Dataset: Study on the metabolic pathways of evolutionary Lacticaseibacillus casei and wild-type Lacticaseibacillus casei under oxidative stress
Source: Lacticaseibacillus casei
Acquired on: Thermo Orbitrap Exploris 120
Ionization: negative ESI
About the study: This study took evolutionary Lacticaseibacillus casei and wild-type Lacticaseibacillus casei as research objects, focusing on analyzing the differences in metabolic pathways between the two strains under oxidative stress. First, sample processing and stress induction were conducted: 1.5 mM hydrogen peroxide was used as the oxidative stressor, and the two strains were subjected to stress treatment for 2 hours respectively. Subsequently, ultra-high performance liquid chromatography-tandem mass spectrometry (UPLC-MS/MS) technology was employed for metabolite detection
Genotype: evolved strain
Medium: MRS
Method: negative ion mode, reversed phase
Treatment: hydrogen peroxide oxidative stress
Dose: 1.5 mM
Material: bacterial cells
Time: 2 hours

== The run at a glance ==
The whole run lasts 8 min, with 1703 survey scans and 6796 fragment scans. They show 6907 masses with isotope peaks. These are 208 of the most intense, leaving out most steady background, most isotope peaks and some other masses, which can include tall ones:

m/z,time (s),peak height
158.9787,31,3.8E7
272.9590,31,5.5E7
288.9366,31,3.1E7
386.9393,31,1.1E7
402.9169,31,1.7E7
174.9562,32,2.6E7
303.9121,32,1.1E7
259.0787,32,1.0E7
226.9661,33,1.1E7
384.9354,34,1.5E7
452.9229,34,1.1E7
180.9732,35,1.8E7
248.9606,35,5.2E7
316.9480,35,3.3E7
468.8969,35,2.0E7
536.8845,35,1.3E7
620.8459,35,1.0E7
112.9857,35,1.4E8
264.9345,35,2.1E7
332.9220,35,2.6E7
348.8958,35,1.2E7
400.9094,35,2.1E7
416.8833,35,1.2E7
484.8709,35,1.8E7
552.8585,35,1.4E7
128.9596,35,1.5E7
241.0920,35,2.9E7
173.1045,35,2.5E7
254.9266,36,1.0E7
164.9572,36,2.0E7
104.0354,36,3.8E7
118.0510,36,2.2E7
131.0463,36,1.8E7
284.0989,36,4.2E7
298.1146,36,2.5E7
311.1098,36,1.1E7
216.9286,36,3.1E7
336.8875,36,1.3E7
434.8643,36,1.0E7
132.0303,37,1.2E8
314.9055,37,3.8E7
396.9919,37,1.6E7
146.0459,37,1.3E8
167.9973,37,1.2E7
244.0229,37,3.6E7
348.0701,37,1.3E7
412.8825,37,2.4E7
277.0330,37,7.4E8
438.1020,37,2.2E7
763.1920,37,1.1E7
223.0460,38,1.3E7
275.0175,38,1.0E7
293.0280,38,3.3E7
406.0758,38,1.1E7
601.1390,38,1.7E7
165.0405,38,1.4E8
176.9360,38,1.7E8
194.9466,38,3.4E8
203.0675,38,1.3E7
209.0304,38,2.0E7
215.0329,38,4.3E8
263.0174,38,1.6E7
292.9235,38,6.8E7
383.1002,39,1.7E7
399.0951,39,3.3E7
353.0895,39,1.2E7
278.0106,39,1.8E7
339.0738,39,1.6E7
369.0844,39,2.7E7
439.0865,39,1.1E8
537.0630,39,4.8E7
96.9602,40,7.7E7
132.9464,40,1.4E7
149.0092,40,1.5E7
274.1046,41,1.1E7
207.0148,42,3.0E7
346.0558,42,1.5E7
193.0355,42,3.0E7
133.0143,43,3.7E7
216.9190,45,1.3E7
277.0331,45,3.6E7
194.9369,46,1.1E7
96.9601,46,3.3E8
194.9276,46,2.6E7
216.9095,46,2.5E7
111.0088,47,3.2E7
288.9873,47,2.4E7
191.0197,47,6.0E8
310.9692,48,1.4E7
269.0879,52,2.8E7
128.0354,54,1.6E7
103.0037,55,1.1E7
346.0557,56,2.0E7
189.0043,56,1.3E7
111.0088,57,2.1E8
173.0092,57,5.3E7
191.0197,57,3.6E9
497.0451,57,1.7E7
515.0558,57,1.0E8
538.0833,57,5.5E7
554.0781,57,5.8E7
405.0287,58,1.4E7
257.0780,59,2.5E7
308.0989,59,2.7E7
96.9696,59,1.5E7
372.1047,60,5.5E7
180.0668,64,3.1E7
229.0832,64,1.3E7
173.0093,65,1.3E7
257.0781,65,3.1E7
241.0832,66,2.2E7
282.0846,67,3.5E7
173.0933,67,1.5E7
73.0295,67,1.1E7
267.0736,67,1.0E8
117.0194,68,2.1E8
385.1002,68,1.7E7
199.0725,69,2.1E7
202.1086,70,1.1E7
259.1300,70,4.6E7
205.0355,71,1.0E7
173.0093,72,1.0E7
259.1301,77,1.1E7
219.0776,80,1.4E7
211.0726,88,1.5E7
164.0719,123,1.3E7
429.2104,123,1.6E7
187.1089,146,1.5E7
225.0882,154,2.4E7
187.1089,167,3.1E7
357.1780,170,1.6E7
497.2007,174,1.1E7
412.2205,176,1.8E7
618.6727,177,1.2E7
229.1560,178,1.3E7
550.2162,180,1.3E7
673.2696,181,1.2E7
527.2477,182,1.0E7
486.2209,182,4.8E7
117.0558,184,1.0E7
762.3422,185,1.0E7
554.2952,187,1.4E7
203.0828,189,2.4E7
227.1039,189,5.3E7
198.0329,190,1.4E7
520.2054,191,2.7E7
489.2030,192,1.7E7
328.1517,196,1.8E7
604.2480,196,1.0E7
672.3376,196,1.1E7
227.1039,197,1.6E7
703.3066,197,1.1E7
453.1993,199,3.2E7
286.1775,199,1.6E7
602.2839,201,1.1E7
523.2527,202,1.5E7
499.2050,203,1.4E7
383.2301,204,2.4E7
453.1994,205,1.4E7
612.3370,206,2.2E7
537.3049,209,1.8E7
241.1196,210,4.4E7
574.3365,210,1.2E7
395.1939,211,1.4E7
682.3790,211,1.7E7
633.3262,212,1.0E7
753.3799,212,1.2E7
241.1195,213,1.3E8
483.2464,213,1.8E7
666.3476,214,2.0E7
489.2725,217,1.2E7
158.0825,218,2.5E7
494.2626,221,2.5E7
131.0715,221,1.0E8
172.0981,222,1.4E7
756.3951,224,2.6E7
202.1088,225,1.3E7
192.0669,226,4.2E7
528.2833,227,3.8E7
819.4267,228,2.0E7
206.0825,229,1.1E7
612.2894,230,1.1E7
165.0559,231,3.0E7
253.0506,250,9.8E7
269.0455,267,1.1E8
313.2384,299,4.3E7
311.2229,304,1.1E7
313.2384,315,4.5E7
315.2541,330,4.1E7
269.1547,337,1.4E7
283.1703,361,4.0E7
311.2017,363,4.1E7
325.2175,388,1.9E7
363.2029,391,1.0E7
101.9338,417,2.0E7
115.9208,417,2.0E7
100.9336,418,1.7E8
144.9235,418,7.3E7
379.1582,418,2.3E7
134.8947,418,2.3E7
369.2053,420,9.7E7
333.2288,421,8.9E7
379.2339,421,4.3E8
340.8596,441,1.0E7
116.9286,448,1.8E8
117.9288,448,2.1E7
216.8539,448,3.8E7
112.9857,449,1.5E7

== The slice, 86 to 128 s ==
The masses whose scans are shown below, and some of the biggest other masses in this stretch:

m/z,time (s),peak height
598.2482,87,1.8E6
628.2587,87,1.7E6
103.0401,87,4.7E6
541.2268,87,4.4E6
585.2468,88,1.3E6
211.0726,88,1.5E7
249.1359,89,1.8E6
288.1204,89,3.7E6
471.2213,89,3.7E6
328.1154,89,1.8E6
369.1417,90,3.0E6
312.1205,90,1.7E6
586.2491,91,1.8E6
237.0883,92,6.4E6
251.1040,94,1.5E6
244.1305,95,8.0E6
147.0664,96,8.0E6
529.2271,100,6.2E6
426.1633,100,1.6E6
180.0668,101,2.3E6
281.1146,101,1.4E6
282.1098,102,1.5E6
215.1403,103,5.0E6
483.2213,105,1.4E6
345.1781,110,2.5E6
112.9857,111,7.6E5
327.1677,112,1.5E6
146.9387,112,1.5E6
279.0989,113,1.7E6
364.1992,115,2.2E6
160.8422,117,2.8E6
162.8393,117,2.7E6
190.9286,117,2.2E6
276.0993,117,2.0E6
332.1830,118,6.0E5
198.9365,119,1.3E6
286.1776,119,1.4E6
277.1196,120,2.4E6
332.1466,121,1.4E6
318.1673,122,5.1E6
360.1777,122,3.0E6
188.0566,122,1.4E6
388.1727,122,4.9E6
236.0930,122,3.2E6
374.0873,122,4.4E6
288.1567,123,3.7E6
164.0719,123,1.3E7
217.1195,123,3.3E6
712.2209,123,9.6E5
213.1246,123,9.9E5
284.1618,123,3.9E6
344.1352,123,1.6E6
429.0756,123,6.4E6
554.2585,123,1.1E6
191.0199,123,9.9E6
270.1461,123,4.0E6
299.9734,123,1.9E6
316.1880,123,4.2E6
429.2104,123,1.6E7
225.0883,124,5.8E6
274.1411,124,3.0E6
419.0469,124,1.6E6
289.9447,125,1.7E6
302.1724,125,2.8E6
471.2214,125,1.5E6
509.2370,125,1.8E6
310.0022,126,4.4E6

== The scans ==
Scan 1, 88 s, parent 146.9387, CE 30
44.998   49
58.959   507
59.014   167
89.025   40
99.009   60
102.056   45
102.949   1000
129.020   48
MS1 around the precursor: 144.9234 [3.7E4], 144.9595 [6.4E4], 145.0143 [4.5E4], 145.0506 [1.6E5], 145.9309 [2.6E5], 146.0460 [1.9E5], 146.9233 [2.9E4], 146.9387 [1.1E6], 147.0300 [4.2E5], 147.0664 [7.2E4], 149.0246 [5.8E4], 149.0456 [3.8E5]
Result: Reads as iron adduct ion (FeC2H3O4-). Confidence 0.97.

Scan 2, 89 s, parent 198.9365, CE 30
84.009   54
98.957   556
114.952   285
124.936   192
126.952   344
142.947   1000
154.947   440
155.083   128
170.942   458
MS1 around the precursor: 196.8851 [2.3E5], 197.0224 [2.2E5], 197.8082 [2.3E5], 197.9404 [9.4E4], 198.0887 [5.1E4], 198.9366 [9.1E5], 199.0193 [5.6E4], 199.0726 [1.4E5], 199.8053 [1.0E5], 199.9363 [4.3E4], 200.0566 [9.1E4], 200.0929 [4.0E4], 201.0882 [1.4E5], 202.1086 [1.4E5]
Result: Reads as inorganic or metal-containing ion. Confidence 0.80.

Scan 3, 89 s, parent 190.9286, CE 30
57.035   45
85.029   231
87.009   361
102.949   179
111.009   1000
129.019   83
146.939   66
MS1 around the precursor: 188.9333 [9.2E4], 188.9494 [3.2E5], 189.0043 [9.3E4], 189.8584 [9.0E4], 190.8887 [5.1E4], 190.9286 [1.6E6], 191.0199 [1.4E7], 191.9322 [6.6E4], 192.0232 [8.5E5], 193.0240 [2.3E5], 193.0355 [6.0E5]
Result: Reads as inorganic or metal-containing ion. Confidence 0.80. The spectrum may be mixed.

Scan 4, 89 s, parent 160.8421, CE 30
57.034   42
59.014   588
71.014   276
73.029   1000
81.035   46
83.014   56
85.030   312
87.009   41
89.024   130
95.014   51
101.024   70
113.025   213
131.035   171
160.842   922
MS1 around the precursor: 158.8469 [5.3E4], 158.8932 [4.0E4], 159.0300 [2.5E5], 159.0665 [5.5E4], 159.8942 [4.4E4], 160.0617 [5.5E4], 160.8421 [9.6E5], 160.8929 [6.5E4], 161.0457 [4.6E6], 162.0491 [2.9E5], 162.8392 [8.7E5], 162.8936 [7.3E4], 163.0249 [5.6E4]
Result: No confident formula. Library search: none. The spectrum may be mixed.

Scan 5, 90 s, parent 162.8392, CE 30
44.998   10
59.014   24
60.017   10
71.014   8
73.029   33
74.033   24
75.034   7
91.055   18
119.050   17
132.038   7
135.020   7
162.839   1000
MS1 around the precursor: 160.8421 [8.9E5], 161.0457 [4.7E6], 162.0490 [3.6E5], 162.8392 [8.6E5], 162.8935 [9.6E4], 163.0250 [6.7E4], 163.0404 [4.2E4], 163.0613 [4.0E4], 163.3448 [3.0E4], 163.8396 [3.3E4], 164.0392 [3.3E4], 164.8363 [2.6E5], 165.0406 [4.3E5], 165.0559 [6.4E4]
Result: No confident formula. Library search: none.

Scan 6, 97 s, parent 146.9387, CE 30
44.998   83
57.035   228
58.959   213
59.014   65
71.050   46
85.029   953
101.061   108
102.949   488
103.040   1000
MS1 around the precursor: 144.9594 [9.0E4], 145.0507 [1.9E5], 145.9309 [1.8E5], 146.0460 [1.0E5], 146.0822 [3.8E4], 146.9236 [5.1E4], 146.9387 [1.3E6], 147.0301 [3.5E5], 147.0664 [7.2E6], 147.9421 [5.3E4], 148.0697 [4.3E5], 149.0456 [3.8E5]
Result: Reads as iron adduct ion (FeC2H3O4-). This scan alone may not settle the call. Confidence 0.95. The spectrum may be mixed.

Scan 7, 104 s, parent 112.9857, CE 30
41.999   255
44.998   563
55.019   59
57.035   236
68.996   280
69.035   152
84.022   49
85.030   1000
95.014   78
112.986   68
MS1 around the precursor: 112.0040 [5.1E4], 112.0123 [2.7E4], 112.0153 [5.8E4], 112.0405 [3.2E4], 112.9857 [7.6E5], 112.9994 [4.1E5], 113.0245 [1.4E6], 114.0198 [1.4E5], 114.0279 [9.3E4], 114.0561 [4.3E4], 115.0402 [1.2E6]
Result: Composition C2F3O2-; not identified further. Some main peaks are unassigned, so the spectrum may be mixed. The spectrum may be mixed.

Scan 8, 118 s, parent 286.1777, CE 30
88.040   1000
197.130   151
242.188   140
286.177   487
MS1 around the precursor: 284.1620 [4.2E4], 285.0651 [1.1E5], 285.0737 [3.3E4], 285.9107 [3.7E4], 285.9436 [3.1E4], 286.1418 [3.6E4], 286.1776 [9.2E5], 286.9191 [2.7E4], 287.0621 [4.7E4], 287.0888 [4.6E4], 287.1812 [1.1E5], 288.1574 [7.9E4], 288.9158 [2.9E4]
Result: Peaks explained: 242.188 C12H24N3O2-, 197.130 C10H17N2O2-, 88.040 C3H6NO2-. Likely formula C13H25N3O4 ([M-H]-, ion C13H24N3O4-). Confidence 1.00. Likely class: Polypeptides.
Candidates for C13H25N3O4 [M-H]-, with the chance of each: Val-Val-Ala, CC(NC(=O)C(NC(=O)C(N)C(C)C)C(C)C)C(=O)O 0.46; other 0.54

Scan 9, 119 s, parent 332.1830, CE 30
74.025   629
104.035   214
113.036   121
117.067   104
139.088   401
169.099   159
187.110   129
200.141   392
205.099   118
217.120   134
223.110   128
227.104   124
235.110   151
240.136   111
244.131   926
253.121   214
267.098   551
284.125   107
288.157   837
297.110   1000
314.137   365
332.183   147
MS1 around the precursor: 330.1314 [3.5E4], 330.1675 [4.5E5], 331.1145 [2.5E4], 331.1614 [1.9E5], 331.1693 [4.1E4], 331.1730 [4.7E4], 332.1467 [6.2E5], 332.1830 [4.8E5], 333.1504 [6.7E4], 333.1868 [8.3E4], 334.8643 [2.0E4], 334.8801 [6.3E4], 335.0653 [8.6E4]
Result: Neutral losses: C5H8O4 to 200.141. Assigned ions: 288.157 C12H22N3O5-, 244.131 C10H18N3O4-, 139.088 C7H11N2O-, 74.025 C2H4NO2-. Composition C14H26N3O6-; not identified further. Confidence 1.00. The spectrum may be mixed.

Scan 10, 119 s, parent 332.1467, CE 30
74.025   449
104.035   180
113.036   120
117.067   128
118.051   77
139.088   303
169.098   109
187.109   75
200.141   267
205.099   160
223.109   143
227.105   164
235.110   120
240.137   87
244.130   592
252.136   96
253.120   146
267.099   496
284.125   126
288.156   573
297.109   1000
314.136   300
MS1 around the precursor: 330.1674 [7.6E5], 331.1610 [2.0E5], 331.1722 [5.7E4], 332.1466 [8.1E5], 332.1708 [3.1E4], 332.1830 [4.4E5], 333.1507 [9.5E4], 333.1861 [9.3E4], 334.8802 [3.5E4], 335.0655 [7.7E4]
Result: Fragments: 297.109 C13H17N2O6-, 244.130 C10H18N3O4-. Likely formula C13H23N3O7 ([M-H]-, ion C13H22N3O7-). Confidence 1.00.
Candidates for C13H23N3O7 [M-H]-, with the chance of each: Asp-Leu-Ser, CC(C)CC(NC(=O)C(N)CC(=O)O)C(=O)NC(CO)C(=O)O 0.10; Asp-Ile-Ser, CCC(C)C(NC(=O)C(N)CC(=O)O)C(=O)NC(CO)C(=O)O 0.06; other 0.84

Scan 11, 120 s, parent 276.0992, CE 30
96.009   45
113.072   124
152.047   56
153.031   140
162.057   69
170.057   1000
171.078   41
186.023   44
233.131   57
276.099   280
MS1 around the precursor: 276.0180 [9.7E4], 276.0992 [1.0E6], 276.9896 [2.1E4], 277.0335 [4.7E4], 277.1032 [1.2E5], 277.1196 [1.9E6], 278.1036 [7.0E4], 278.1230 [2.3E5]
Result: Fragments: 170.057 C6H8N3O3-, 153.031 C6H5N2O3-. Likely formula C13H15N3O4 ([M-H]-, ion C13H14N3O4-). Confidence 0.88. Likely class: Carboxylic acids and derivatives.
Candidates for C13H15N3O4 [M-H]-, with the chance of each: NC(=O)CC1NC(=O)C(Cc2ccc(O)cc2)NC1=O (in silico) 0.18; O=C1CNC(=O)C(Cc2ccc(O)cc2)NC(=O)CN1 (in silico) 0.03; other 0.79

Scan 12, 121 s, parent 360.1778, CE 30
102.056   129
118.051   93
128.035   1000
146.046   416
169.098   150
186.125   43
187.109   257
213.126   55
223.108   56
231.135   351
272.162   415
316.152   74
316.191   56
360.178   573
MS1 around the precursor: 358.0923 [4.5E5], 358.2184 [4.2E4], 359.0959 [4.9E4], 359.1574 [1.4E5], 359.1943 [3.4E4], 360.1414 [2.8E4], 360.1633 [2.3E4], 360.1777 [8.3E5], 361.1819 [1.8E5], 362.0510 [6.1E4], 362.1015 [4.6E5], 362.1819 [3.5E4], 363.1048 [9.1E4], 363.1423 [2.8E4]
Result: Fragment formulas: 272.162 C12H22N3O4-, 231.135 C10H19N2O4-, 146.046 C5H8NO4-, 128.035 C5H6NO3-. Composition C15H26N3O7-; not identified further. Confidence 1.00.

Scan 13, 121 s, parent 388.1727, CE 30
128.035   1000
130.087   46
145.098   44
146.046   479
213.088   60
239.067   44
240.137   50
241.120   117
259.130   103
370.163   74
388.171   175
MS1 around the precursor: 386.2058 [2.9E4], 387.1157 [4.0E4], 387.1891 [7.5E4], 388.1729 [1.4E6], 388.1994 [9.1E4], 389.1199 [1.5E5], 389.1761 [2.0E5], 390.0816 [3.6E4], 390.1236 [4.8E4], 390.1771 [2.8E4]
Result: Fragment formulas: 259.130 C11H19N2O5-, 241.120 C11H17N2O4-, 146.046 C5H8NO4-, 128.035 C5H6NO3-. Likely formula C16H27N3O8 ([M-H]-, ion C16H26N3O8-). Confidence 0.99.

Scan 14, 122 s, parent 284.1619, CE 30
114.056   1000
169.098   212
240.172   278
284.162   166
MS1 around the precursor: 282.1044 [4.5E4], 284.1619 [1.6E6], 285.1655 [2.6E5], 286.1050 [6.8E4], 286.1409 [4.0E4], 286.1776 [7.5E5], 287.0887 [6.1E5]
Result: Fragment formulas: 240.172 C12H22N3O2-, 169.098 C8H13N2O2-, 114.056 C5H8NO2-. Composition C13H22N3O4-; not identified further. Confidence 1.00.

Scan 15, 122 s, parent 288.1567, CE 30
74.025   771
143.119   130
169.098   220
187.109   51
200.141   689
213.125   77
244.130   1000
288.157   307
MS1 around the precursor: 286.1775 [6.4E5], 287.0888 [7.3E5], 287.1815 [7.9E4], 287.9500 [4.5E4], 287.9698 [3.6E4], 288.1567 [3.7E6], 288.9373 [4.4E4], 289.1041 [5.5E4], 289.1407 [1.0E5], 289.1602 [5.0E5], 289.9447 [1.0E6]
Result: Composition C12H22N3O5-; not identified further. Confidence 1.00.

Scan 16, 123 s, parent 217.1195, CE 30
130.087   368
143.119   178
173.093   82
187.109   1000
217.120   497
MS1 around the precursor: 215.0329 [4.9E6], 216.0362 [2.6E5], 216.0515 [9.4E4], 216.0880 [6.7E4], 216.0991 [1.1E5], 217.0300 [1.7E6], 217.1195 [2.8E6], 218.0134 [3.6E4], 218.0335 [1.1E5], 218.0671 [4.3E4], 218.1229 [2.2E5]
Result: Assigned ions: 187.109 C8H15N2O3-, 143.119 C7H15N2O-, 130.087 C6H12NO2-. Composition C9H17N2O4-; not identified further. May be an in-source fragment. Confidence 1.00.

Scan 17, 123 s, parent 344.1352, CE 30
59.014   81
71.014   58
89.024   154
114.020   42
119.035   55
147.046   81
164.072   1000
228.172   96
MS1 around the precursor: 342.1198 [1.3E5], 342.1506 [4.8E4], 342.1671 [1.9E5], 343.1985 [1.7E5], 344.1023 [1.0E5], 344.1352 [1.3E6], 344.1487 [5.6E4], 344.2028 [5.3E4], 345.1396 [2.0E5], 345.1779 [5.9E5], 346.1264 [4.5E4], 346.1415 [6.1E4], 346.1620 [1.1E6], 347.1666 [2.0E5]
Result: Fragment formulas: 164.072 C9H10NO2-, 147.046 C9H7O2-, 89.024 C3H5O3-. Composition C15H22NO8-; not identified further. Confidence 0.97.
Candidates for C15H23NO8 [M-H]-, with the chance of each: NC(Cc1ccccc1)C(=O)OC(O)C(O)C(O)C(O)C(O)CO 0.34; O=C(O)C(Cc1ccccc1)NC(O)C(O)C(O)C(O)C(O)CO 0.08; other 0.58

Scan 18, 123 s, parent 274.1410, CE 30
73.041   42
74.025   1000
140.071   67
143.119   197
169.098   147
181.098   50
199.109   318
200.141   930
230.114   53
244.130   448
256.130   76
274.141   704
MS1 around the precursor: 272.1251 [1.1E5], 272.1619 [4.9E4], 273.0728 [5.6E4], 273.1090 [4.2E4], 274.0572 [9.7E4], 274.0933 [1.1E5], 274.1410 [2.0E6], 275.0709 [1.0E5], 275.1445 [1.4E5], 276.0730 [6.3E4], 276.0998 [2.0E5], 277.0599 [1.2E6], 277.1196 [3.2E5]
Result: Fragments: 244.130 C10H18N3O4-, 200.141 C9H18N3O2-, 199.109 C9H15N2O3-, 74.025 C2H4NO2-. Composition C11H20N3O5-; not identified further. Confidence 1.00.

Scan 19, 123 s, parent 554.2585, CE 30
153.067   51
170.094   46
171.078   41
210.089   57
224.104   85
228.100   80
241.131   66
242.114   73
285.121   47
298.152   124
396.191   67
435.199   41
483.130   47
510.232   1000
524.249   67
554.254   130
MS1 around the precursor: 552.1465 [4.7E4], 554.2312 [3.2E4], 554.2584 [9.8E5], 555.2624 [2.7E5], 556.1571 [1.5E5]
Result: Assigned product ions: 510.232 C21H32N7O8-, 224.104 C10H14N3O3-. Likely formula C23H37N7O9 ([M-H]-, ion C23H36N7O9-). Confidence 0.95.

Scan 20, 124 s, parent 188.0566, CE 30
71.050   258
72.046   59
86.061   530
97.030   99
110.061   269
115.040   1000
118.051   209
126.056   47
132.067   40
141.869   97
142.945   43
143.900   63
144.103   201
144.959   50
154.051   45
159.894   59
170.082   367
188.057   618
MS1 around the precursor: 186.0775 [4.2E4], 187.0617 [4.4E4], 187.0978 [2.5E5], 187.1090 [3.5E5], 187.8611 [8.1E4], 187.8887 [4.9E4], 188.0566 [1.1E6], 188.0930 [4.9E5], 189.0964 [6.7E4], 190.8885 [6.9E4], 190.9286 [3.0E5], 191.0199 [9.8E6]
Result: Fragments: 115.040 C5H7O3-, 110.061 C6H8NO-, 86.061 C4H8NO-. Composition C7H10NO5-; not identified further. Confidence 0.96.

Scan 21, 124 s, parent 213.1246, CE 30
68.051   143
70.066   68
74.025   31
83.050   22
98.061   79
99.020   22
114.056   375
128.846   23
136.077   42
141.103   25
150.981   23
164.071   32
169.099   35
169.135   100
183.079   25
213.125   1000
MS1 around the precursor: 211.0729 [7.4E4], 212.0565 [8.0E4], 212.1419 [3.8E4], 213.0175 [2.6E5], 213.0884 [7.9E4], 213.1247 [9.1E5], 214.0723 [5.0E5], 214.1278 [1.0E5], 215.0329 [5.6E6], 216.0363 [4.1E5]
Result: Assigned product ions: 169.135 C9H17N2O-, 136.077 C8H10NO-, 114.056 C5H8NO2-, 98.061 C5H8NO-, 70.066 C4H8N-, 68.051 C4H6N-. Composition C10H17N2O3-; not identified further. Confidence 1.00.

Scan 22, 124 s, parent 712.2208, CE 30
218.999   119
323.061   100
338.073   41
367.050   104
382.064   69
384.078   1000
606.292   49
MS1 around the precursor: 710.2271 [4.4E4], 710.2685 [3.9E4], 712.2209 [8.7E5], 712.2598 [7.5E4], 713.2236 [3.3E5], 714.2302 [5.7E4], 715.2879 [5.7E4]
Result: Formula candidates: C30H38N3O17- 0.79. If right, neutral C30H39N3O17, [M-H]-. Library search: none.

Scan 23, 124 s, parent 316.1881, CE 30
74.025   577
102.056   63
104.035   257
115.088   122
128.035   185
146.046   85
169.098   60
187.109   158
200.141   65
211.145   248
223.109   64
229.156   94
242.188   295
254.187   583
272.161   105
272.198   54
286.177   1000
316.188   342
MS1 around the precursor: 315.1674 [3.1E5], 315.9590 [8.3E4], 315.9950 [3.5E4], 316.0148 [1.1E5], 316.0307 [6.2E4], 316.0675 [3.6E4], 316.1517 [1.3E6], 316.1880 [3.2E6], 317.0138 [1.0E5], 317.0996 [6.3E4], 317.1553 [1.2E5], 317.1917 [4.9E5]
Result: Fragment formulas: 286.177 C13H24N3O4-, 254.187 C13H24N3O2-, 74.025 C2H4NO2-. Likely formula C14H27N3O5 ([M-H]-, ion C14H26N3O5-). Confidence 0.99.

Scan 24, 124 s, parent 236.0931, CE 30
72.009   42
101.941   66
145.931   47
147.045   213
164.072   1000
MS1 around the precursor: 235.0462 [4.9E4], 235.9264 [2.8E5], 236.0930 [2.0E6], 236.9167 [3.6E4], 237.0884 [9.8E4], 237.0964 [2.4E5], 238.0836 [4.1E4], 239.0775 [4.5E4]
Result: Fragment formulas: 164.072 C9H10NO2-, 147.045 C9H7O2-. Likely formula C12H15NO4 ([M-H]-, ion C12H14NO4-). Confidence 0.99.
Candidates for C12H15NO4 [M-H]-, with the chance of each: 2-(2-carboxyethylamino)-3-phenylpropanoic acid, O=C(O)CCNC(Cc1ccccc1)C(=O)O (in silico) 0.14; 3-[(2S)-2-amino-3-phenylpropanoyl]oxypropanoic acid, NC(Cc1ccccc1)C(=O)OCCC(=O)O 0.05; 3-hydroxypropionyl phenylalanine, O=C(CCO)NC(Cc1ccccc1)C(=O)O 0.04; other 0.77

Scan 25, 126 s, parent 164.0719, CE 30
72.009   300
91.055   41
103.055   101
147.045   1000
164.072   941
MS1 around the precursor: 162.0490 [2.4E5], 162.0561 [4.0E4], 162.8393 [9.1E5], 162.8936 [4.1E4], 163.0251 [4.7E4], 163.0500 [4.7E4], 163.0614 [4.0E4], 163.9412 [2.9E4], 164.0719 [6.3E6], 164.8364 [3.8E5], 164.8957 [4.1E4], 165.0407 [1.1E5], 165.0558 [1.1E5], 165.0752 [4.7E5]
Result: Fragments: 147.045 C9H7O2-, 103.055 C8H7-, 91.055 C7H7-, 72.009 C2H2NO2-. Composition C9H10NO2-; not identified further. Confidence 1.00.

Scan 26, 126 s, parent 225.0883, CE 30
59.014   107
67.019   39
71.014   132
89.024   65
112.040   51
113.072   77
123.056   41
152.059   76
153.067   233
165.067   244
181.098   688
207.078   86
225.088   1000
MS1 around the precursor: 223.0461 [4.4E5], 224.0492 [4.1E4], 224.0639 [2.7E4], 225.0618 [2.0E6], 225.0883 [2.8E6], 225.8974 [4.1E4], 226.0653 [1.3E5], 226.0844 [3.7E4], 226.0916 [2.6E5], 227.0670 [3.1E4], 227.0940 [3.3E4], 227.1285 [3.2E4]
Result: Assigned ions: 207.078 C10H11N2O3-, 181.098 C9H13N2O2-, 165.067 C8H9N2O2-, 153.067 C7H9N2O2-, 71.014 C3H3O2-, 59.014 C2H3O2-. Composition C10H13N2O4-; not identified further. Confidence 1.00.

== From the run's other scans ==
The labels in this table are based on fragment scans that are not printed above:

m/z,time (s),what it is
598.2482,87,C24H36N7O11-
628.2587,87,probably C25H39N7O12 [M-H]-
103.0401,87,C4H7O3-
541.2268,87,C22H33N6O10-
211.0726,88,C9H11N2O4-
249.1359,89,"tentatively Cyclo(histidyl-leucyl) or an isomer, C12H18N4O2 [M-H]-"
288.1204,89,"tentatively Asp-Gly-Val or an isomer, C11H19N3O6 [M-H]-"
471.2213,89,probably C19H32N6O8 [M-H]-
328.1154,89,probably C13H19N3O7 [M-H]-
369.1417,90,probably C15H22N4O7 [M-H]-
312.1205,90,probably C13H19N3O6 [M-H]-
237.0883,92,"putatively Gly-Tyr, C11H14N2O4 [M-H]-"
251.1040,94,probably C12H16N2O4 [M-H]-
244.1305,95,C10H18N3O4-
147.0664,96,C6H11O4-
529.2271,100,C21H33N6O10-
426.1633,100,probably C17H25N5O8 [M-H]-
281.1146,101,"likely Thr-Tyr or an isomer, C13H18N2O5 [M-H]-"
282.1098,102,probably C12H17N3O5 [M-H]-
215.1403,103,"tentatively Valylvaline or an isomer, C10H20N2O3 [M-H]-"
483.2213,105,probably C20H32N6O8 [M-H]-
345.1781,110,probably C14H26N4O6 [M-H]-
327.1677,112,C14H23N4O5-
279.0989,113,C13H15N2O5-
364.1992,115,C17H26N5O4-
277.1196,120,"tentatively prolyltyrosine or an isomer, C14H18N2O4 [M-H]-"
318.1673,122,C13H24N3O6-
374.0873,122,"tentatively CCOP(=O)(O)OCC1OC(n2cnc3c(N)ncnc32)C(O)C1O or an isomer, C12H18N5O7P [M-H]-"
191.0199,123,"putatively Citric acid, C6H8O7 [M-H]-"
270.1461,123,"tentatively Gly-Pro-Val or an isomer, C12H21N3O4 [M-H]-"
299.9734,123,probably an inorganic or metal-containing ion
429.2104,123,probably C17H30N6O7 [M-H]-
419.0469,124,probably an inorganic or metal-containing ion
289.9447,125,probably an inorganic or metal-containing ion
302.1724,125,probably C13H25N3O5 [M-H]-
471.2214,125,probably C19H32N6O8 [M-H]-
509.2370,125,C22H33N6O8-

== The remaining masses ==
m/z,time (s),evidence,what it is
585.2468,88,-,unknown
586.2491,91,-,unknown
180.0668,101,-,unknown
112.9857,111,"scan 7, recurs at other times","probably C2F3O2- (the spectrum may be mixed) (perhaps background, or a peak's tail)"
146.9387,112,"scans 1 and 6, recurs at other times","probably an iron adduct ion (perhaps background, or a peak's tail)"
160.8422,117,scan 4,unknown
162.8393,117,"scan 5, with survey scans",probably an isotope peak of 160.8422
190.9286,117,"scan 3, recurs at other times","probably an inorganic or metal-containing ion (perhaps background, or a peak's tail)"
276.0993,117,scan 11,probably C13H15N3O4 [M-H]-
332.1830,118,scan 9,C14H26N3O6- (the spectrum may be mixed)
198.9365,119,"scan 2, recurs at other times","probably an inorganic or metal-containing ion (perhaps background, or a peak's tail)"
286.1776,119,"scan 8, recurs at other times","probably C13H25N3O4 [M-H]- (perhaps background, or a peak's tail)"
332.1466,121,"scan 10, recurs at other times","probably C13H23N3O7 [M-H]- (perhaps background, or a peak's tail)"
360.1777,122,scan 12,C15H26N3O7-
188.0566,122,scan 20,C7H10NO5-
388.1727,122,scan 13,probably C16H27N3O8 [M-H]-
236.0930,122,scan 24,probably C12H15NO4 [M-H]-
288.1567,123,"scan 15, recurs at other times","C12H22N3O5- (perhaps background, or a peak's tail)"
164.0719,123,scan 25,C9H10NO2-
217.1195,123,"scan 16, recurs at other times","C9H17N2O4- (perhaps background, or a peak's tail)"
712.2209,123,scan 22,unknown
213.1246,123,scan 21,C10H17N2O3-
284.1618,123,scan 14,C13H22N3O4-
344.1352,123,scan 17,C15H22NO8-
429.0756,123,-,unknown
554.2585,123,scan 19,probably C23H37N7O9 [M-H]-
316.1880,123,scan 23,probably C14H27N3O5 [M-H]-
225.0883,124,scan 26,C10H13N2O4-
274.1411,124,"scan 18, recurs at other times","C11H20N3O5- (perhaps background, or a peak's tail)"
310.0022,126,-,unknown